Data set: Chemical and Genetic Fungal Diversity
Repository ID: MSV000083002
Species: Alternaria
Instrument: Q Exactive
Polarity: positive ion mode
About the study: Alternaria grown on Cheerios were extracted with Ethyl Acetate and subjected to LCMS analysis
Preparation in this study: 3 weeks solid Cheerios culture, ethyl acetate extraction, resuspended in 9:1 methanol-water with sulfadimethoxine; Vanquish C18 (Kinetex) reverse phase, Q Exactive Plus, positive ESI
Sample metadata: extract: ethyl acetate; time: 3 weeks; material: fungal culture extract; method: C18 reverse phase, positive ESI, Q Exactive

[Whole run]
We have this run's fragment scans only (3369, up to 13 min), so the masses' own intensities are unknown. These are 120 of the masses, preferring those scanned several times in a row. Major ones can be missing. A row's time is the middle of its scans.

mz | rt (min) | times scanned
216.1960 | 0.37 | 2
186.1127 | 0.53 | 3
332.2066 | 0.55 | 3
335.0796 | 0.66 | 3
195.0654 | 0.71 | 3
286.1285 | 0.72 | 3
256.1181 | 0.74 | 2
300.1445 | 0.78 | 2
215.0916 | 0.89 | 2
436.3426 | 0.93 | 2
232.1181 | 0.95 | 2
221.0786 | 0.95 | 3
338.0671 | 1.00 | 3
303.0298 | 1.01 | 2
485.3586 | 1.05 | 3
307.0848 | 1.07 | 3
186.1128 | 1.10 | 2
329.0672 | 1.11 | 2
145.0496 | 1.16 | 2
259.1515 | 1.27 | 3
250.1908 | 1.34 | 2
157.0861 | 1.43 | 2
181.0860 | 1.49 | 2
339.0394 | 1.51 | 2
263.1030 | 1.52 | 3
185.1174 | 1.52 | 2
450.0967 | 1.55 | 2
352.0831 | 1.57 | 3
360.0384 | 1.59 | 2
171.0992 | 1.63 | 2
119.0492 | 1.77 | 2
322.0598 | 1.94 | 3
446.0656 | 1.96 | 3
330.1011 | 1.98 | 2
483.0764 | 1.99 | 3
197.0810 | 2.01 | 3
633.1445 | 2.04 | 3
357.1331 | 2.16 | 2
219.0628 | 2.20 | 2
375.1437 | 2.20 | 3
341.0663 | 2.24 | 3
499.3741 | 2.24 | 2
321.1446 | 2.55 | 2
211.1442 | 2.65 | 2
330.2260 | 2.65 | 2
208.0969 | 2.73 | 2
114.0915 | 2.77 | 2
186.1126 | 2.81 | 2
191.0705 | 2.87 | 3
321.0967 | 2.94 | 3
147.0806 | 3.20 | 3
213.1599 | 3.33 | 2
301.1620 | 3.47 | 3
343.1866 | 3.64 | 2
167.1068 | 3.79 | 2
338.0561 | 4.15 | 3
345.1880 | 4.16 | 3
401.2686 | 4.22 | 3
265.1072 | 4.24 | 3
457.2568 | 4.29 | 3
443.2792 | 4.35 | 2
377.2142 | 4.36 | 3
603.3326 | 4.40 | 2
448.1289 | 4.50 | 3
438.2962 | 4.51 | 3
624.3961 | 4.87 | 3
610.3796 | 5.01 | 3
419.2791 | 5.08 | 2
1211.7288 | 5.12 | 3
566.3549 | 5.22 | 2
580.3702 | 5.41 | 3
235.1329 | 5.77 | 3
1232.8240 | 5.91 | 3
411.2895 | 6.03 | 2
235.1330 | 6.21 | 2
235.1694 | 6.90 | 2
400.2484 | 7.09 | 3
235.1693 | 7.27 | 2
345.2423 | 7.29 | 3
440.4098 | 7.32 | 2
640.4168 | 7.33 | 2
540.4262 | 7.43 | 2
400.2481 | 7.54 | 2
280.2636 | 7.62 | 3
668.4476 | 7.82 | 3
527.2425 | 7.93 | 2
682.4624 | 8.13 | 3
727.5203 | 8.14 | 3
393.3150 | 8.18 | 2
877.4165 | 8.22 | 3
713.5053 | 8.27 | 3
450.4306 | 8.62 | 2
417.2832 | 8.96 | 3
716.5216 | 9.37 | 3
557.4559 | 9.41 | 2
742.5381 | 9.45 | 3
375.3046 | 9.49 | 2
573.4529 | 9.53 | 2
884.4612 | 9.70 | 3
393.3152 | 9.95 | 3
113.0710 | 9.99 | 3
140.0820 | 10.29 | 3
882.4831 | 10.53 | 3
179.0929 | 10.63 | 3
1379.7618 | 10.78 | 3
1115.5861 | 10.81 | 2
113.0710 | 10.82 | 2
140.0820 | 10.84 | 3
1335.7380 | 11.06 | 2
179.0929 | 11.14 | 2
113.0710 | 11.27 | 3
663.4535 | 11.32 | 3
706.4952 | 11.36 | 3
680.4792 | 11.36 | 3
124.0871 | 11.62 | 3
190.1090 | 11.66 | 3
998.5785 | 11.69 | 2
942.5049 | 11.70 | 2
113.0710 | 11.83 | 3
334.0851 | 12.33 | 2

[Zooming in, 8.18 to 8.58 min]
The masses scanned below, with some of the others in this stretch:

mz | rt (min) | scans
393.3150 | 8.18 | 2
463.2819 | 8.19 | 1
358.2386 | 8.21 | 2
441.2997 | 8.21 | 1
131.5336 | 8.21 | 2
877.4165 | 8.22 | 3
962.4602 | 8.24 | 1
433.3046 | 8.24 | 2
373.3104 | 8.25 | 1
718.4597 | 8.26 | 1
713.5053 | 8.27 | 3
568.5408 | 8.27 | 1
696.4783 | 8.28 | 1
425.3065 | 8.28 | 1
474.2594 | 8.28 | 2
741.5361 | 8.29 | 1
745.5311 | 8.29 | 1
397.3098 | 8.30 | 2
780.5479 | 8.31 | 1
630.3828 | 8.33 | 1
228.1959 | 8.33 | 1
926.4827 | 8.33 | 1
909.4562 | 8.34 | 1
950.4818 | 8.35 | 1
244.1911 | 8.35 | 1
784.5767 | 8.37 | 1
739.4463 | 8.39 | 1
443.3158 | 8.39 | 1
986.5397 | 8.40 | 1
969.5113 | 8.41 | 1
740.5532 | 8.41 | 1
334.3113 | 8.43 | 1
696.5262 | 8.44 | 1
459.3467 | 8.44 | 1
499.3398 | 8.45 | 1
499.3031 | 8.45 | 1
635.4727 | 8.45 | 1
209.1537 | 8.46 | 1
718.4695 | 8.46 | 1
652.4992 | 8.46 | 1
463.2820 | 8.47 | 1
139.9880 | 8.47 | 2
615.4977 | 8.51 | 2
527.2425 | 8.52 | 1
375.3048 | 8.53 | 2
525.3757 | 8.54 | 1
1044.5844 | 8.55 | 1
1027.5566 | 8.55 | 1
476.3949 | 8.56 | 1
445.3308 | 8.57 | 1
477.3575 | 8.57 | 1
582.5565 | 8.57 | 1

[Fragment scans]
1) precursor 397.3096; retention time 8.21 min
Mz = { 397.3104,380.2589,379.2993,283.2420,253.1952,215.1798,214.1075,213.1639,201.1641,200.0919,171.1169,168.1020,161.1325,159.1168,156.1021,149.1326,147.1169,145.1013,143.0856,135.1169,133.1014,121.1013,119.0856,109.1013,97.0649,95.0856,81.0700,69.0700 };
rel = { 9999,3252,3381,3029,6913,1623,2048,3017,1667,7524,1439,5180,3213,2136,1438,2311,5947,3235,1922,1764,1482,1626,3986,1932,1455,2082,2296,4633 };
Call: The ion is C27H41O2+. (p = 0.99).
Peak formulas, by exact mass:
  69.0700 C5H9+
  81.0700 C6H9+
  95.0856 C7H11+
  97.0649 C6H9O+
  109.1013 C8H13+
  119.0856 C9H11+
  121.1013 C9H13+
  133.1014 C10H13+
  135.1169 C10H15+
  143.0856 C11H11+
  145.1013 C11H13+
  147.1169 C11H15+
  149.1326 C11H17+
  159.1168 C12H15+
  161.1325 C12H17+
  171.1169 C13H15+
  201.1641 C15H21+
  213.1639 C16H21+
  215.1798 C16H23+
  253.1952 C19H25+
  283.2420 C21H31+
  379.2993 C27H39O+ loss of H2O
  397.3104 C27H41O2+ precursor
Structure candidates, most likely first:
  24% diosgenin, CC1CCC2(OC1)OC1CC3C4CC=C5CC(O)CCC5(C)C4CCC3(C)C1C2C as [M+H-H2O]+
  7% Spirosta-3,5-diene, CC1CCC2(OC1)OC1CC3C4CC=C5C=CCCC5(C)C4CCC3(C)C1C2C as [M+H]+
  4% C=C1C2CC3C(CCC4CC(O)CCC43C)C2CC2OC3(CCC(C)CO3)C(C)C12 as [M+H-H2O]+
  4% Chlorogenin, CC1CCC2(OC1)OC1CC3C4CC(O)C5CC(O)CCC5(C)C4CCC3(C)C1C2C as [M+H-2H2O]+
  61% not listed

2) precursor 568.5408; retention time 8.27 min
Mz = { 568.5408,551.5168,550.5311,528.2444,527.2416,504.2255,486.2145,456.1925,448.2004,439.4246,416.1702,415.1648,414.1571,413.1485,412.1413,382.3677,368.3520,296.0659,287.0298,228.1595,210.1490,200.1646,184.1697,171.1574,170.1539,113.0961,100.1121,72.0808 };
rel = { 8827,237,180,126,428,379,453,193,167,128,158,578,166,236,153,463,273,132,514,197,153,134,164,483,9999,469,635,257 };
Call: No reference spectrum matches. Ranked ion formulas (unconfirmed): C34H70N3O3+ 0.88. If right, neutral C34H69N3O3, [M+H]+. Assuming C34H70N3O3+: fragments: 382.3677 C24H48NO2+, 170.1539 C10H20NO+, 113.0961 C7H13O+, 100.1121 C6H14N+.

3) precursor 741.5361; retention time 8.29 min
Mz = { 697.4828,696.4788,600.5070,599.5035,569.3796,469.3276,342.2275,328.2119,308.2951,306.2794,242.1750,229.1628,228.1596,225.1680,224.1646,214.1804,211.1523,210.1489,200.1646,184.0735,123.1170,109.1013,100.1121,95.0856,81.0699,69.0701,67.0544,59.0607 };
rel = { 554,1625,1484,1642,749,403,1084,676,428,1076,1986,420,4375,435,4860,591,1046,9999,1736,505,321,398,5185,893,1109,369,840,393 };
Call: Ion C39H73N4O9+, likely [M+NH4]+ of C39H69N3O9; structure open. (p = 0.81).
Peak formulas, by exact mass:
  67.0544 C5H7+
  81.0699 C6H9+
  95.0856 C7H11+
  100.1121 C6H14N+
  200.1646 C11H22NO2+
  210.1489 C12H20NO2+
  214.1804 C12H24NO2+
  224.1646 C13H22NO2+
  228.1596 C12H22NO3+
  242.1750 C13H24NO3+
  306.2794 C20H36NO+
  308.2951 C20H38NO+
  328.2119 C17H30NO5+
  342.2275 C18H32NO5+
  469.3276 C25H45N2O6+
  569.3796 C30H53N2O8+
  599.5035 C37H65N3O3+•
  696.4788 C37H66N3O9+ loss of C2H7N

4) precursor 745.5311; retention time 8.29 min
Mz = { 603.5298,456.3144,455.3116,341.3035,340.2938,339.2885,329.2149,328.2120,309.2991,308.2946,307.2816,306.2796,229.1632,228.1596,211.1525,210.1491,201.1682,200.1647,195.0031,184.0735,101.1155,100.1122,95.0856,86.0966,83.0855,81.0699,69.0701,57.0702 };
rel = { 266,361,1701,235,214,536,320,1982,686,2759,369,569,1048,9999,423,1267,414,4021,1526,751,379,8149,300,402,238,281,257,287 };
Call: Best ion formula, uncertain: C38H73N4O10+. (p = 0.79).
Peak formulas, by exact mass:
  86.0966 C5H12N+
  100.1122 C6H14N+
  200.1647 C11H22NO2+
  210.1491 C12H20NO2+
  228.1596 C12H22NO3+
  306.2796 C20H36NO+
  308.2946 C20H38NO+
  328.2120 C17H30NO5+
  455.3116 C24H43N2O6+

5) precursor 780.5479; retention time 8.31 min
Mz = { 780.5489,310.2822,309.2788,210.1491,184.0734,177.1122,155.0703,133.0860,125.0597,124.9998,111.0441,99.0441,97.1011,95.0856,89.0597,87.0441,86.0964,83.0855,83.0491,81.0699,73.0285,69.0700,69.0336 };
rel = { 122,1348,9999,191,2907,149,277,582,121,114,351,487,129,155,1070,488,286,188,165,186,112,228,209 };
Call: Best ion formula, uncertain: C42H80NNaO8P+. (p = 0.53). Class: Glycerophospholipids.
Peak formulas, by exact mass:
  87.0441 C4H7O2+
  99.0441 C5H7O2+
  309.2788 C20H37O2+
  780.5489 C42H80NNaO8P+ precursor

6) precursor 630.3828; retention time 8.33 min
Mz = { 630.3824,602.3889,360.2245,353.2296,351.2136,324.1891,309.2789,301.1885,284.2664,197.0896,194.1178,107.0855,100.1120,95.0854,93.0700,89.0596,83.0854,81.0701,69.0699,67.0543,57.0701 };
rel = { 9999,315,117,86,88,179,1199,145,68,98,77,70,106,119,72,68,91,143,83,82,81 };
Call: Ion C31H53N5NaO7+, likely [M+Na]+ of C31H53N5O7; structure open. A better scan would help confirm this. (p = 0.73).
Peak formulas, by exact mass:
  57.0701 C4H9+
  67.0543 C5H7+
  69.0699 C5H9+
  81.0701 C6H9+
  83.0854 C6H11+
  93.0700 C7H9+
  95.0854 C7H11+
  100.1120 C6H14N+
  107.0855 C8H11+
  194.1178 C11H16NO2+
  197.0896 C7H14N2NaO3+
  301.1885 C16H26N2NaO2+
  309.2789 C20H37O2+
  360.2245 C15H30N5O5+
  602.3889 C30H53N5NaO6+ loss of CO
  630.3824 C31H53N5NaO7+ precursor

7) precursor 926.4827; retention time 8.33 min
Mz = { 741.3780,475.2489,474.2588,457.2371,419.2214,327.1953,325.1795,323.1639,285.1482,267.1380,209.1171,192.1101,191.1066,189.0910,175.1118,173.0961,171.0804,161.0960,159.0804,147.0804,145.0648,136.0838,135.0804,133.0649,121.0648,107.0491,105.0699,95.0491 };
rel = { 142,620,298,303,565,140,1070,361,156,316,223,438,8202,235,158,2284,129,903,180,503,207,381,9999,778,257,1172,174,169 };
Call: Tentatively CC(C)(c1ccc(OCC(O)COc2ccc(C(C)(C)c3ccc(OCC4CO4)cc3)cc2)cc1)c1ccc(OCC(O)COc2ccc(C(C)(C)c3ccc(OCC4CO4)cc3)cc2)cc1 (C57H64O10, [M+NH4]+). (p = 0.65). Class: Benzene and substituted derivatives.
Peak formulas, by exact mass:
  107.0491 C7H7O+
  133.0649 C9H9O+
  135.0804 C9H11O+
  147.0804 C10H11O+
  161.0960 C11H13O+
  173.0961 C12H13O+
  191.1066 C12H15O2+
  325.1795 C21H25O3+
  419.2214 C27H31O4+
  475.2489 C30H35O5+
Structure candidates for C57H64O10 [M+NH4]+, most likely first:
  65% CC(C)(c1ccc(OCC(O)COc2ccc(C(C)(C)c3ccc(OCC4CO4)cc3)cc2)cc1)c1ccc(OCC(O)COc2ccc(C(C)(C)c3ccc(OCC4CO4)cc3)cc2)cc1
  35% not listed

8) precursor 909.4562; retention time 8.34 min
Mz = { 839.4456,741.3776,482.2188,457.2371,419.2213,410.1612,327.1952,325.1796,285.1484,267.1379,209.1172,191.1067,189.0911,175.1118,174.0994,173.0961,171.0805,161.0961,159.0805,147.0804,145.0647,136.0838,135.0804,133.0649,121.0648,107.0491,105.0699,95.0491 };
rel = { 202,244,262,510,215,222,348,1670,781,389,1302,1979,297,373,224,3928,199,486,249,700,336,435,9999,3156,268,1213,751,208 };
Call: Comes out with scan 7, and together they fit one molecule, C57H64O10, as [M+NH4]+ there and [M+H]+ here. Tentatively CC(C)(c1ccc(OCC(O)COc2ccc(C(C)(C)c3ccc(OCC4CO4)cc3)cc2)cc1)c1ccc(OCC(O)COc2ccc(C(C)(C)c3ccc(OCC4CO4)cc3)cc2)cc1 (C57H64O10, [M+H]+). (p = 0.56).
Peak formulas, by exact mass:
  105.0699 C8H9+
  107.0491 C7H7O+
  133.0649 C9H9O+
  135.0804 C9H11O+
  147.0804 C10H11O+
  161.0961 C11H13O+
  173.0961 C12H13O+
  191.1067 C12H15O2+
  209.1172 C12H17O3+
  285.1484 C18H21O3+
  325.1796 C21H25O3+
  457.2371 C30H33O4+
Structure candidates for C57H64O10 [M+H]+, most likely first:
  56% CC(C)(c1ccc(OCC(O)COc2ccc(C(C)(C)c3ccc(OCC4CO4)cc3)cc2)cc1)c1ccc(OCC(O)COc2ccc(C(C)(C)c3ccc(OCC4CO4)cc3)cc2)cc1
  44% not listed

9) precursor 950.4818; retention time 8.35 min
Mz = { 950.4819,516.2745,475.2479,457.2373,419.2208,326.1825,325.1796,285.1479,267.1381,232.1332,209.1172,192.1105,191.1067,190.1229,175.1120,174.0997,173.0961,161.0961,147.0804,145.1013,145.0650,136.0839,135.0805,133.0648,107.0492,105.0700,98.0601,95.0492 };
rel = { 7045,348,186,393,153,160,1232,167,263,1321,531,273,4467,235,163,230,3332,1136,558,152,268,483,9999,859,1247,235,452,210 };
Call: Best ion formula, uncertain: C59H68NO10+. This ion alone may not settle the call. (p = 0.73).
Peak formulas, by exact mass:
  98.0601 C5H8NO+
  107.0492 C7H7O+
  133.0648 C9H9O+
  135.0805 C9H11O+
  147.0804 C10H11O+
  161.0961 C11H13O+
  173.0961 C12H13O+
  191.1067 C12H15O2+
  209.1172 C12H17O3+
  232.1332 C14H18NO2+
  325.1796 C21H25O3+
  950.4819 C59H68NO10+ precursor

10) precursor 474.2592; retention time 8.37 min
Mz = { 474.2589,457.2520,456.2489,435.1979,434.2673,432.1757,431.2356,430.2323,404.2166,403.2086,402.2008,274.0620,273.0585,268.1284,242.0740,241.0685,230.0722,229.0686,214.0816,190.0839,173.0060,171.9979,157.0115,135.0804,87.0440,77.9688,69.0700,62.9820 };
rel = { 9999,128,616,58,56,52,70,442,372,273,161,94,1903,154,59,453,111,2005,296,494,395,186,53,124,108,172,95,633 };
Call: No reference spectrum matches. No formula scored well. Mass differences fit H2O to 456.2489. Low-mass fragments fit 135.0804 C9H11O+, 87.0440 C4H7O2+.

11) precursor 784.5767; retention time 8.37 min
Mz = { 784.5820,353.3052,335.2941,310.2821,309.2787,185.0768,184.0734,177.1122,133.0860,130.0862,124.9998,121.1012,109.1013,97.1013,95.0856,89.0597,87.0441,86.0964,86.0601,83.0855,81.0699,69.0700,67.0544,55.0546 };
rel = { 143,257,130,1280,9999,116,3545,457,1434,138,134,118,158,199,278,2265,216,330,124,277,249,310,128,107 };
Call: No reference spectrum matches. No formula scored well. Low-mass fragments fit 133.0860 C6H13O3+, 89.0597 C4H9O2+.

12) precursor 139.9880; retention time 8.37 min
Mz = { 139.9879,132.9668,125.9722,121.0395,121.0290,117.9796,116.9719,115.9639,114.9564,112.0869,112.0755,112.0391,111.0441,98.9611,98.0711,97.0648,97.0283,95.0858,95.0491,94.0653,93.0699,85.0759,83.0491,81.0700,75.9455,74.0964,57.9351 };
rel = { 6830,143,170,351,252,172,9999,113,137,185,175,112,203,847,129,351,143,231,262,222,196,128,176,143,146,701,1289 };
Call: Likely inorganic or metal-containing ion. (p = 0.80)

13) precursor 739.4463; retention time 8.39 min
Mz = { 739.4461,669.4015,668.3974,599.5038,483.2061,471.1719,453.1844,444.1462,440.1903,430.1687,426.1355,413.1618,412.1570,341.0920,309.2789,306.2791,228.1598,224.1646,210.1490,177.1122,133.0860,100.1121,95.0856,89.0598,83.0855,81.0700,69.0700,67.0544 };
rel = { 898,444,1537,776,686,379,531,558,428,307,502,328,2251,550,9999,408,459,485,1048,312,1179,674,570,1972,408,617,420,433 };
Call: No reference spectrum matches. No formula scored well. Low-mass fragments fit 133.0860 C6H13O3+, 100.1121 C6H14N+, 95.0856 C7H11+, 89.0598 C4H9O2+, 81.0700 C6H9+.

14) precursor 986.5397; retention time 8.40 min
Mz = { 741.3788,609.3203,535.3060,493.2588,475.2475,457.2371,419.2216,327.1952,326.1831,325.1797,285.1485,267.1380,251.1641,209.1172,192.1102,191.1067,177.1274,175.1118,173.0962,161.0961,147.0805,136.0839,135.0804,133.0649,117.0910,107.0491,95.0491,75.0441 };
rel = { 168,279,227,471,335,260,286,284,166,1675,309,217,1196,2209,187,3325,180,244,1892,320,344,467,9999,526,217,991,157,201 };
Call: Ion C60H76NO11+, likely [M+NH4]+ of C60H72O11; structure open. (p = 0.74).
Peak formulas, by exact mass:
  107.0491 C7H7O+
  133.0649 C9H9O+
  135.0804 C9H11O+
  173.0962 C12H13O+
  191.1067 C12H15O2+
  209.1172 C12H17O3+
  251.1641 C15H23O3+
  325.1797 C21H25O3+
  493.2588 C30H37O6+
Structure candidates for C60H72O11 [M+NH4]+, most likely first:
  13% CC(C)OCC(O)COc1ccc(C(C)(C)c2ccc(OCC(O)COc3ccc(C(C)(C)c4ccc(OCC(O)COc5ccc(C(C)(C)c6ccc(OCC7CO7)cc6)cc5)cc4)cc3)cc2)cc1 (in silico)
  87% not listed

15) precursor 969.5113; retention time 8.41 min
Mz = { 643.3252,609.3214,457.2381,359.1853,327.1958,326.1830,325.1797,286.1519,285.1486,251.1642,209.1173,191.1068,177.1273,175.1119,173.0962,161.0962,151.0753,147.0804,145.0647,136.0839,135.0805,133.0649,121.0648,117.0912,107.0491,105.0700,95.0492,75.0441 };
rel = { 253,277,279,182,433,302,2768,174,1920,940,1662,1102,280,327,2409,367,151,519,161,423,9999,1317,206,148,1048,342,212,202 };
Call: Comes out with scan 14, and the two masses fit one molecule, C60H72O11, as [M+NH4]+ there and [M+H]+ here. The ion is then C60H73O11+.
Peak formulas, by exact mass:
  107.0491 C7H7O+
  133.0649 C9H9O+
  135.0805 C9H11O+
  147.0804 C10H11O+
  173.0962 C12H13O+
  191.1068 C12H15O2+
  209.1173 C12H17O3+
  251.1642 C15H23O3+
  285.1486 C18H21O3+
  325.1797 C21H25O3+
  327.1958 C21H27O3+

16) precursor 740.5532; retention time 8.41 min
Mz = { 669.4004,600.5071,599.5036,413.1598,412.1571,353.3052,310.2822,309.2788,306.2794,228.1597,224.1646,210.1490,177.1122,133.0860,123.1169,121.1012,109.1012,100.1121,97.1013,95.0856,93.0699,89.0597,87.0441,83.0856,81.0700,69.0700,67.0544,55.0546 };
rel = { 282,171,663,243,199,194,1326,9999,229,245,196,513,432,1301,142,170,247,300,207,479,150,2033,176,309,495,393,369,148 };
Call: Ion C38H78NO12+, likely [M+NH4]+ of C38H74O12; structure open. (p = 0.98). Class: Fatty Acyls.
Peak formulas, by exact mass:
  81.0700 C6H9+
  89.0597 C4H9O2+
  95.0856 C7H11+
  133.0860 C6H13O3+
  177.1122 C8H17O4+
  210.1490 C12H20NO2+
  309.2788 C20H37O2+
Structure candidates for C38H74O12 [M+NH4]+, most likely first:
  22% CCCCCCCCC=CCCCCCCCC(=O)OCCOCCOCCOCCOCCOCCOCCOCCOCCOCCO (in silico)
  78% not listed

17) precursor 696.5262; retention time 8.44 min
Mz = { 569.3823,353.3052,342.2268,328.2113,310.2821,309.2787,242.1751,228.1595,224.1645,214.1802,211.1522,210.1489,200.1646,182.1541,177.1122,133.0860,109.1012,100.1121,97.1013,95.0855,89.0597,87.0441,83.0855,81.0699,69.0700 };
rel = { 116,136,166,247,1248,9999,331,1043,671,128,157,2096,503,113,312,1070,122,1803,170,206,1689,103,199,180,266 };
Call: Best ion formula, uncertain: C36H74NO11+. A better scan would help confirm this. (p = 0.79).
Peak formulas, by exact mass:
  89.0597 C4H9O2+
  133.0860 C6H13O3+
  200.1646 C11H22NO2+
  210.1489 C12H20NO2+
  224.1645 C13H22NO2+
  228.1595 C12H22NO3+
  309.2787 C20H37O2+

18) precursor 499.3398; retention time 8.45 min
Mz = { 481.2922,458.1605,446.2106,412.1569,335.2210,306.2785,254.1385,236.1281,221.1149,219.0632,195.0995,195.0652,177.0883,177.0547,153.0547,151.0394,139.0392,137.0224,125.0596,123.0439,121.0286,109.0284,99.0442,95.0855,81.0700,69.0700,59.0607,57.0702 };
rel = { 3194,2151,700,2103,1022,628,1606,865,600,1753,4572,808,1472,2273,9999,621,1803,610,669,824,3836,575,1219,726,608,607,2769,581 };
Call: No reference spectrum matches. No formula scored well. Low-mass fragments fit 153.0547 C8H9O3+, 139.0392 C7H7O3+, 125.0596 C7H9O2+, 123.0439 C7H7O2+, 109.0284 C6H5O2+, 99.0442 C5H7O2+, 95.0855 C7H11+, 81.0700 C6H9+, 69.0700 C5H9+, 59.0607 C2H7N2+, 57.0702 C4H9+.

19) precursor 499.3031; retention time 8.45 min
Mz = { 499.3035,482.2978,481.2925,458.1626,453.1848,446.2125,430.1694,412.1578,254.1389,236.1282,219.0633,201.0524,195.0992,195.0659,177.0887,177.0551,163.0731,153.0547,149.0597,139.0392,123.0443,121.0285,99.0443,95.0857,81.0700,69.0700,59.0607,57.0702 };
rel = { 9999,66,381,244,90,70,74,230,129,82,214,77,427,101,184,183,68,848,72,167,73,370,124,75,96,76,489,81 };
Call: Best ion formula, uncertain: C28H44NaO6+. This spectrum alone may not be enough to confirm it. (p = 0.69).
Peak formulas, by exact mass:
  57.0702 C4H9+
  69.0700 C5H9+
  81.0700 C6H9+
  95.0857 C7H11+
  99.0443 C5H7O2+
  121.0285 C7H5O2+
  123.0443 C7H7O2+
  139.0392 C7H7O3+
  149.0597 C9H9O2+
  153.0547 C8H9O3+
  163.0731 C8H12NaO2+
  177.0551 C10H9O3+
  177.0887 C9H14NaO2+
  195.0659 C10H11O4+
  195.0992 C9H16NaO3+
  201.0524 C10H10NaO3+
  219.0633 C10H12NaO4+
  481.2925 C28H42NaO5+ loss of H2O
  499.3035 C28H44NaO6+ precursor

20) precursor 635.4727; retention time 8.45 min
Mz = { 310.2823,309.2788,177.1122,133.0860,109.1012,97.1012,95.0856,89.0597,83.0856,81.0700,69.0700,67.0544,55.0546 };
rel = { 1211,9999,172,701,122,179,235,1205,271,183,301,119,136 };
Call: [M+H]+ of C34H66O10; a weak lead is CCCCCCCCC=CCCCCCCCC(=O)OCCOCCOCCOCCOCCOCCOCCOCCO or something close to it. (p = 0.66). Class: Fatty Acyls.
Peak formulas, by exact mass:
  309.2788 C20H37O2+

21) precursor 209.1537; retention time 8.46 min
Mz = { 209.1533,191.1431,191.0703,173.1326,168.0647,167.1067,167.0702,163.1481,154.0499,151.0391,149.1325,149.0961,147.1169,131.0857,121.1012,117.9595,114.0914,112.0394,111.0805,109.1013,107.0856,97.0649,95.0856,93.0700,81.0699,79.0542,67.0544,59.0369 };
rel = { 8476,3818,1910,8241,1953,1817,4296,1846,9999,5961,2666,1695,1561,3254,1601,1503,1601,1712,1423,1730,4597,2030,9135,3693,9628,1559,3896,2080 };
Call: The ion is C13H21O2+. (p = 0.99).
Peak formulas, by exact mass:
  67.0544 C5H7+
  79.0542 C6H7+
  81.0699 C6H9+
  93.0700 C7H9+
  95.0856 C7H11+
  97.0649 C6H9O+
  107.0856 C8H11+
  109.1013 C8H13+
  111.0805 C7H11O+ loss of C6H10O
  121.1012 C9H13+ loss of C4H8O2
  131.0857 C10H11+
  147.1169 C11H15+ loss of C2H6O2
  149.0961 C10H13O+ loss of C3H8O
  149.1325 C11H17+ loss of C2H4O2
  163.1481 C12H19+ loss of CH2O2
  167.1067 C10H15O2+ loss of C3H6
  173.1326 C13H17+ loss of 2 H2O
  191.1431 C13H19O+ loss of H2O
  209.1533 C13H21O2+ precursor

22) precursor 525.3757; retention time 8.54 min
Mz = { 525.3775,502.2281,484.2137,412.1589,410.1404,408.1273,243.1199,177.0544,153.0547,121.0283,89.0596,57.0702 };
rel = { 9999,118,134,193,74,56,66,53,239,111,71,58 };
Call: Ion C28H54NaO7+, likely [M+Na]+ of C28H54O7; structure open. This ion alone may not settle the call. (p = 0.78).
Peak formulas, by exact mass:
  57.0702 C4H9+
  121.0283 C7H5O2+
  153.0547 C8H9O3+
  177.0544 C10H9O3+
  243.1199 C10H20NaO5+
  525.3775 C28H54NaO7+ precursor

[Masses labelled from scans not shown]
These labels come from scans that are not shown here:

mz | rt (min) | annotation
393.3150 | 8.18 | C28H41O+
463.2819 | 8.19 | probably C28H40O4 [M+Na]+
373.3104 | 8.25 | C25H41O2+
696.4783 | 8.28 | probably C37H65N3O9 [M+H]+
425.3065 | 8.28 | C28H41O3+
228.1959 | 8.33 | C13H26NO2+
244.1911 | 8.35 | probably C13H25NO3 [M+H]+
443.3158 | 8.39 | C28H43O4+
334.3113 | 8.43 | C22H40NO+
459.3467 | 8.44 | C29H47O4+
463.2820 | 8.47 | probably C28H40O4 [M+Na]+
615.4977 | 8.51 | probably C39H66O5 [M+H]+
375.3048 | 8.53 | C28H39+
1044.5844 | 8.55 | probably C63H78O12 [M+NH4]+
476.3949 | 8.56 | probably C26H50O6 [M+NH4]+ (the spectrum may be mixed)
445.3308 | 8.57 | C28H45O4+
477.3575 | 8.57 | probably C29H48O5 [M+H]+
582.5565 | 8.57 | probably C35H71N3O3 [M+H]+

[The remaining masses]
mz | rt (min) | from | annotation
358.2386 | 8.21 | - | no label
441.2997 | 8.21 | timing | probably [M+H]+ of the molecule that gives 463.2819 (C28H40O4)
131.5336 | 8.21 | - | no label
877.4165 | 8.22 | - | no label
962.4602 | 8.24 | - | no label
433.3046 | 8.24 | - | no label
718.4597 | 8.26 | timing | probably [M+Na]+ of the molecule that gives 696.4783 (C37H65N3O9)
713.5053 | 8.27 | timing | probably [M+NH4]+ of the molecule that gives 696.4783 (C37H65N3O9)
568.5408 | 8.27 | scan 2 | no label
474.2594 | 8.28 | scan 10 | no label
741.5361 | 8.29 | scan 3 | probably C39H69N3O9 [M+NH4]+
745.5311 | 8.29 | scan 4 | tentatively C38H73N4O10+
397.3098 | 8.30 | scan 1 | C27H41O2+
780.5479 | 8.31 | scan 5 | tentatively C42H80NNaO8P+
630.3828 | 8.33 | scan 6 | probably C31H53N5O7 [M+Na]+
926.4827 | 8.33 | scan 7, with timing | probably [M+NH4]+ of the molecule that gives 909.4562 (C57H64O10), usually a lab contaminant
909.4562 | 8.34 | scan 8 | tentatively CC(C)(c1ccc(OCC(O)COc2ccc(C(C)(C)c3ccc(OCC4CO4)cc3)cc2)cc1)c1ccc(OCC(O)COc2ccc(C(C)(C)c3ccc(OCC4CO4)cc3)cc2)cc1, C57H64O10 [M+H]+, usually a lab contaminant
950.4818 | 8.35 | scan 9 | tentatively C59H68NO10+
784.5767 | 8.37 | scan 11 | no label
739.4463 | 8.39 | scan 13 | no label
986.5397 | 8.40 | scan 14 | probably C60H72O11 [M+NH4]+
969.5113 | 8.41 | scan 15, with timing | probably [M+H]+ of the molecule that gives 986.5397 (C60H72O11)
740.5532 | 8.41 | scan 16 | probably C38H74O12 [M+NH4]+
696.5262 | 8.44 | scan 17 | tentatively C36H74NO11+
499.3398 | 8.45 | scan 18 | no label
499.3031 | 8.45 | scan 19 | tentatively C28H44NaO6+
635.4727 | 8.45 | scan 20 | tentatively CCCCCCCCC=CCCCCCCCC(=O)OCCOCCOCCOCCOCCOCCOCCOCCO or an isomer, C34H66O10 [M+H]+, usually a lab contaminant
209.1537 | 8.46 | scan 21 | C13H21O2+
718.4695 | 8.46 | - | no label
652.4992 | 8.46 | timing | probably [M+NH4]+ of the molecule that gives 635.4727 (C34H66O10), usually a lab contaminant
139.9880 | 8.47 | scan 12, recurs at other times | probably an inorganic or metal-containing ion (perhaps background, or a peak's tail)
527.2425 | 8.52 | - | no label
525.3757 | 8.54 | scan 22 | probably C28H54O7 [M+Na]+
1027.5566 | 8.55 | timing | probably [M+H]+ of the molecule that gives 1044.5844 (C63H78O12)

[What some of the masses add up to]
- At 8.19 min, 2 masses probably come from one molecule, C28H40O4: 463.2819 [M+Na]+ and 441.2997 [M+H]+.
- At 8.28 min, 3 masses probably come from one molecule, C37H65N3O9: 696.4783 [M+H]+, 718.4597 [M+Na]+ and 713.5053 [M+NH4]+.
- At 8.34 min, 2 masses probably come from one molecule, tentatively CC(C)(c1ccc(OCC(O)COc2ccc(C(C)(C)c3ccc(OCC4CO4)cc3)cc2)cc1)c1ccc(OCC(O)COc2ccc(C(C)(C)c3ccc(OCC4CO4)cc3)cc2)cc1 (C57H64O10), usually a lab contaminant: 909.4562 [M+H]+ and 926.4827 [M+NH4]+.
- At 8.40 min, 2 masses probably come from one molecule, C60H72O11: 986.5397 [M+NH4]+ and 969.5113 [M+H]+.
- At 8.45 min, 2 masses probably come from one molecule, tentatively CCCCCCCCC=CCCCCCCCC(=O)OCCOCCOCCOCCOCCOCCOCCOCCO or an isomer (C34H66O10), usually a lab contaminant: 635.4727 [M+H]+ and 652.4992 [M+NH4]+.
- At 8.55 min, 2 masses probably come from one molecule, C63H78O12: 1044.5844 [M+NH4]+ and 1027.5566 [M+H]+.